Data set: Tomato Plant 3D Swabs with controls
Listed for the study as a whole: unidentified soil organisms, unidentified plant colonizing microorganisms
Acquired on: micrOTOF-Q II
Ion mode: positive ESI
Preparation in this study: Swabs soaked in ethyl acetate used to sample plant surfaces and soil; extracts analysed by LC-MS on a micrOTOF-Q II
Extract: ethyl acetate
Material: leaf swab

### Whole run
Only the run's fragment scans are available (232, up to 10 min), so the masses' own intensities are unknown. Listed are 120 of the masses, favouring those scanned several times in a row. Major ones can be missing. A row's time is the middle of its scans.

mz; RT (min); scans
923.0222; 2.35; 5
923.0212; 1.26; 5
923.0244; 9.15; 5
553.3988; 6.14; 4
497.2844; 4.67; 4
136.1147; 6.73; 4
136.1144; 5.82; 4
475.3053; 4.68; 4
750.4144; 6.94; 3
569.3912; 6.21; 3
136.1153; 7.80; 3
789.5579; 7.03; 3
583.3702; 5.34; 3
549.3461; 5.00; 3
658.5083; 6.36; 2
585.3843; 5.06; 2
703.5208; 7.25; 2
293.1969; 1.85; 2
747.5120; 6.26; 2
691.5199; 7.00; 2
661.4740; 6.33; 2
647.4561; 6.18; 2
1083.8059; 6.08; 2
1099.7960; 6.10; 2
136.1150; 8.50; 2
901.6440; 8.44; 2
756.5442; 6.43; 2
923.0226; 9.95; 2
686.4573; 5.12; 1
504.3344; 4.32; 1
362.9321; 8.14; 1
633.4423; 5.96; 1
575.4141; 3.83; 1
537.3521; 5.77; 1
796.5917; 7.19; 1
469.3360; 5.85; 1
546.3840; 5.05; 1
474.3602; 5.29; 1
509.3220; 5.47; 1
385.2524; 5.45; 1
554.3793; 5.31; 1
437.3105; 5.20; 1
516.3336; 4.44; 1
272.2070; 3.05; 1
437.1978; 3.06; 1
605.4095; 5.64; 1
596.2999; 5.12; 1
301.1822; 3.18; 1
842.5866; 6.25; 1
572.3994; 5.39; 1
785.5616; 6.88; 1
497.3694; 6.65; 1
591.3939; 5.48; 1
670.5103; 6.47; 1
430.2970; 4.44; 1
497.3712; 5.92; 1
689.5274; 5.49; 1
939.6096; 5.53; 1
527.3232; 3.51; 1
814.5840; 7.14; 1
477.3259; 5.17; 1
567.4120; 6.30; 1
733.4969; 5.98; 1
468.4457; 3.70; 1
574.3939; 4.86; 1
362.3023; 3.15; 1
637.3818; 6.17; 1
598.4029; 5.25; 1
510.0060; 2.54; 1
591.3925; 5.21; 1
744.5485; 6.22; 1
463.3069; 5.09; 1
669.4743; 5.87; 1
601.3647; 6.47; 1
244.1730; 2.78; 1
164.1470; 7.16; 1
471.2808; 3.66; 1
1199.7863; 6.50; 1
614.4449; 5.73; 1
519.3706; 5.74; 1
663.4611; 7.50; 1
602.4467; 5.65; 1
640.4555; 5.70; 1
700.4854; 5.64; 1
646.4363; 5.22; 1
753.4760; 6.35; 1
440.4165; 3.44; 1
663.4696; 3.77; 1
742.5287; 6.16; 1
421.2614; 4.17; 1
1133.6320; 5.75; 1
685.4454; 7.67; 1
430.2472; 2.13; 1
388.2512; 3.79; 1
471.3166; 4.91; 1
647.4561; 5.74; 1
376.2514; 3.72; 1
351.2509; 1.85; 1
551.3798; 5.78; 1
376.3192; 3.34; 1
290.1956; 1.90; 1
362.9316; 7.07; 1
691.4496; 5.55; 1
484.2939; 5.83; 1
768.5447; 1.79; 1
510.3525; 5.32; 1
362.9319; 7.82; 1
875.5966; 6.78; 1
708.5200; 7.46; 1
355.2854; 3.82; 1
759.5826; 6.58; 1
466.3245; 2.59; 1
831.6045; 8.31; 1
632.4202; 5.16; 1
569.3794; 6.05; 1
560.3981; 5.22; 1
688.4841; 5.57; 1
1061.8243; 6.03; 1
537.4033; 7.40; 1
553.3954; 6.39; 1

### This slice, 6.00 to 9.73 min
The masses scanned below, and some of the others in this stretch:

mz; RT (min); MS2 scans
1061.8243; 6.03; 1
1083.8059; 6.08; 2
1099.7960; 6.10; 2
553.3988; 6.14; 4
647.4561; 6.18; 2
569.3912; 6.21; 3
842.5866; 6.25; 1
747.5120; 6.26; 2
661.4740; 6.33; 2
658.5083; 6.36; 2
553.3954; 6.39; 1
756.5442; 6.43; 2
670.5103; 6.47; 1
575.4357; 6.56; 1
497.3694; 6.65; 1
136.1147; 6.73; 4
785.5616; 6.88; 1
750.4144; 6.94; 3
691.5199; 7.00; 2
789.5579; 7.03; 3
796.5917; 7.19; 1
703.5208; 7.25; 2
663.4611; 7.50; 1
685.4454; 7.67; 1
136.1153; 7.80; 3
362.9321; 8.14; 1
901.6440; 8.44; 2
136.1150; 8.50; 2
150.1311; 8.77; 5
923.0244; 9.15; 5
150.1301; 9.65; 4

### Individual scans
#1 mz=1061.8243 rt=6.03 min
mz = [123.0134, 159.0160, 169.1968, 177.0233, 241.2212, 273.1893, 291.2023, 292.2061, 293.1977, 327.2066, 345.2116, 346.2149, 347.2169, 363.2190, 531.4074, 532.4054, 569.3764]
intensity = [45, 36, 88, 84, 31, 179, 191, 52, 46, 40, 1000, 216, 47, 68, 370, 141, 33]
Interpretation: Tentative composition C60H117O10S2+. Another ion of the same compound would help confirm this.
Assigned peaks: 123.0134 C3H7O3S+; 169.1968 C12H25+; 177.0233 C6H9O4S+; 291.2023 C15H31O3S+; 327.2066 C14H31O8+

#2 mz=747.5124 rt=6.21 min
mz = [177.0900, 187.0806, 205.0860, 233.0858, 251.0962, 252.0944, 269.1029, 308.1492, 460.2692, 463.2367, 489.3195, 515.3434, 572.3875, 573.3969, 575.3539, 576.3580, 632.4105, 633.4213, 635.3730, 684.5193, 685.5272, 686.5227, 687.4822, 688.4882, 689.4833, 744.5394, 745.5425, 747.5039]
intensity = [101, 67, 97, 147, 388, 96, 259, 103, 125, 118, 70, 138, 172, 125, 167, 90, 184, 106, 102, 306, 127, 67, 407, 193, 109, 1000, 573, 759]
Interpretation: Tentative composition C41H72NaO10+.

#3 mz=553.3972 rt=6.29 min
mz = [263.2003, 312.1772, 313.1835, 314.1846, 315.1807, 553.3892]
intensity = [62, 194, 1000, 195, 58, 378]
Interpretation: Tentative composition C30H58NaO5S+. This scan alone may not settle the call.
Chance of each structure for C30H58O5S [M+Na]+: 20% Didodecyl 3,3'-sulphinylbispropionate, CCCCCCCCCCCCOC(=O)CC[S+]([O-])CCC(=O)OCCCCCCCCCCCC; 80% other

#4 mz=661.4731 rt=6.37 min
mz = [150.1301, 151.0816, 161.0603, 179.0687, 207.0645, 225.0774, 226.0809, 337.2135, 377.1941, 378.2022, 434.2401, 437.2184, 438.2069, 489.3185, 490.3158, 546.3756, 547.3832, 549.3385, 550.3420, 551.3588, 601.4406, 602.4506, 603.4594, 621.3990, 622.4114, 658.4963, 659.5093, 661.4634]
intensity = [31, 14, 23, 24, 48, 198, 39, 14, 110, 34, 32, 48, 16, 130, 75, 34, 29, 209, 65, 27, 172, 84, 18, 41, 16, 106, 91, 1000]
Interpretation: Ion C37H66NaO8+, likely [M+Na]+ of C37H66O8; structure open. This scan alone may not settle the call.
Assigned peaks: 161.0603 C10H9O2+; 179.0687 C8H12NaO3+; 225.0774 C11H13O5+; 377.1941 C19H30NaO6+; 437.2184 C21H34NaO8+; 489.3185 C27H46NaO6+; 549.3385 C29H50NaO8+; 601.4406 C35H62NaO6+; 661.4634 precursor

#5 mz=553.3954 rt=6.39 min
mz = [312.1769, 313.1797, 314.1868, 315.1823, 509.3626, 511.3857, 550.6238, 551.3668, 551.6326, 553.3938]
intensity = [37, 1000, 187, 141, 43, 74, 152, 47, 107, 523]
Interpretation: Tentative composition C30H58NaO5S+. This scan alone may not settle the call.
Assigned peaks: 313.1797 C15H30NaO3S+; 553.3938 precursor
Chance of each structure for C30H58O5S [M+Na]+: 20% Didodecyl 3,3'-sulphinylbispropionate, CCCCCCCCCCCCOC(=O)CC[S+]([O-])CCC(=O)OCCCCCCCCCCCC; 80% other

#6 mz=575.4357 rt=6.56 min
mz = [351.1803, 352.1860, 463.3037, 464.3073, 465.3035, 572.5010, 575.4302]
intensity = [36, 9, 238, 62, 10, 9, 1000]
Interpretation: Ion C33H60NaO6+, likely [M+Na]+ of C33H60O6; structure open.
Assigned peaks: 351.1803 C17H28NaO6+; 463.3037 C25H44NaO6+; 575.4302 precursor
Chance of each structure for C33H60O6 [M+Na]+: 30% tris(2-ethylhexyl) cyclohexane-1,2,4-tricarboxylate, CCCCC(CC)COC(=O)C1CCC(C(=O)OCC(CC)CCCC)C(C(=O)OCC(CC)CCCC)C1; 10% tris(2-ethylhexyl) cyclohexane-1,3,5-tricarboxylate, CCCCC(CC)COC(=O)C1CC(C(=O)OCC(CC)CCCC)CC(C(=O)OCC(CC)CCCC)C1; 4% tris(2-ethylhexyl) cyclohexane-1,2,3-tricarboxylate, CCCCC(CC)COC(=O)C1CCCC(C(=O)OCC(CC)CCCC)C1C(=O)OCC(CC)CCCC; 3% tris(6-methylheptyl) cyclohexane-1,2,4-tricarboxylate, CC(C)CCCCCOC(=O)C1CCC(C(=O)OCCCCCC(C)C)C(C(=O)OCCCCCC(C)C)C1; 53% other

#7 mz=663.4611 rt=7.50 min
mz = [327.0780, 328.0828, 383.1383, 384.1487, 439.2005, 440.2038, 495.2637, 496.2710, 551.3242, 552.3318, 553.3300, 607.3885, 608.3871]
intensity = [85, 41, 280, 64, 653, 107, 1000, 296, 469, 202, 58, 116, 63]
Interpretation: Likely Tris(2,4-di-tert-butylphenyl)phosphate, CC(C)(C)c1ccc(OP(=O)(Oc2ccc(C(C)(C)C)cc2C(C)(C)C)Oc2ccc(C(C)(C)C)cc2C(C)(C)C)c(C(C)(C)C)c1 (C42H63O4P, [M+H]+).
Assigned peaks: 327.0780 C18H16O4P+; 383.1383 C22H24O4P+; 439.2005 C26H32O4P+; 495.2637 C30H40O4P+; 607.3885 C38H56O4P+
Chance of each structure for C42H63O4P [M+H]+: 84% Tris(2,4-di-tert-butylphenyl)phosphate, CC(C)(C)c1ccc(OP(=O)(Oc2ccc(C(C)(C)C)cc2C(C)(C)C)Oc2ccc(C(C)(C)C)cc2C(C)(C)C)c(C(C)(C)C)c1; 16% other

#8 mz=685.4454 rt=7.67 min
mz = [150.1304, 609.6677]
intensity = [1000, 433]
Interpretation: Tentative composition C42H63NaO4P+. Another ion of the same compound would help confirm this.

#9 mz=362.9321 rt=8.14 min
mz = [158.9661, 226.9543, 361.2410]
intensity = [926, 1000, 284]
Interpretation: Likely inorganic or metal-containing ion. This scan alone may not settle the call.

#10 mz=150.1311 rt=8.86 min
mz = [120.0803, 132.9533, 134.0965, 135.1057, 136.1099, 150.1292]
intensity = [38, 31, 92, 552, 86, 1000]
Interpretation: Tentative composition C10H16N+.
Assigned peaks: 120.0803 C8H10N+; 134.0965 C9H12N+; 150.1292 precursor

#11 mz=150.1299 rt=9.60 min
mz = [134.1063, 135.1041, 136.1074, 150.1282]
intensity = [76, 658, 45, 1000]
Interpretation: Tentative composition C10H16N+. This scan alone may not settle the call.

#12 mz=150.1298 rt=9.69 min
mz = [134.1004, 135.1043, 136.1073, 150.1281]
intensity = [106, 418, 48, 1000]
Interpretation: Tentative composition C10H16N+. This scan alone may not settle the call.

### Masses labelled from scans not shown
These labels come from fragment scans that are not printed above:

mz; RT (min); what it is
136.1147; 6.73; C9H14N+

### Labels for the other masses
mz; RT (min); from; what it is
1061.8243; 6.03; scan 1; tentatively C60H117O10S2+
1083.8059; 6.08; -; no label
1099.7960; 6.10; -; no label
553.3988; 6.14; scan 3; tentatively C30H58NaO5S+
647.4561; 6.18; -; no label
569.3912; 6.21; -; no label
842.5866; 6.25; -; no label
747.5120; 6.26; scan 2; tentatively C41H72NaO10+
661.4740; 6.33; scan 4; probably C37H66O8 [M+Na]+
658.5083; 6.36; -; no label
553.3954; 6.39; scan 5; tentatively C30H58NaO5S+
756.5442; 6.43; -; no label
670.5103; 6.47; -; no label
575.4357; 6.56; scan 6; probably C33H60O6 [M+Na]+
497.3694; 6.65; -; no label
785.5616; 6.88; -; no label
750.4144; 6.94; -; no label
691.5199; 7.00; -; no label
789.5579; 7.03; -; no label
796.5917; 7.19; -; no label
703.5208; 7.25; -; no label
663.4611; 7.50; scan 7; likely Tris(2,4-di-tert-butylphenyl)phosphate, C42H63O4P [M+H]+, usually a lab contaminant
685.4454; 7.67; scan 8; tentatively C42H63NaO4P+
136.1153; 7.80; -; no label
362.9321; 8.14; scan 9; probably an inorganic or metal-containing ion
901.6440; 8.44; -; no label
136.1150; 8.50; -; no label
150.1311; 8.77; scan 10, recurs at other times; tentatively C10H16N+ (perhaps background, or a peak's tail)
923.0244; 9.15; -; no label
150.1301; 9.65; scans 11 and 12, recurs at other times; tentatively C10H16N+ (perhaps background, or a peak's tail)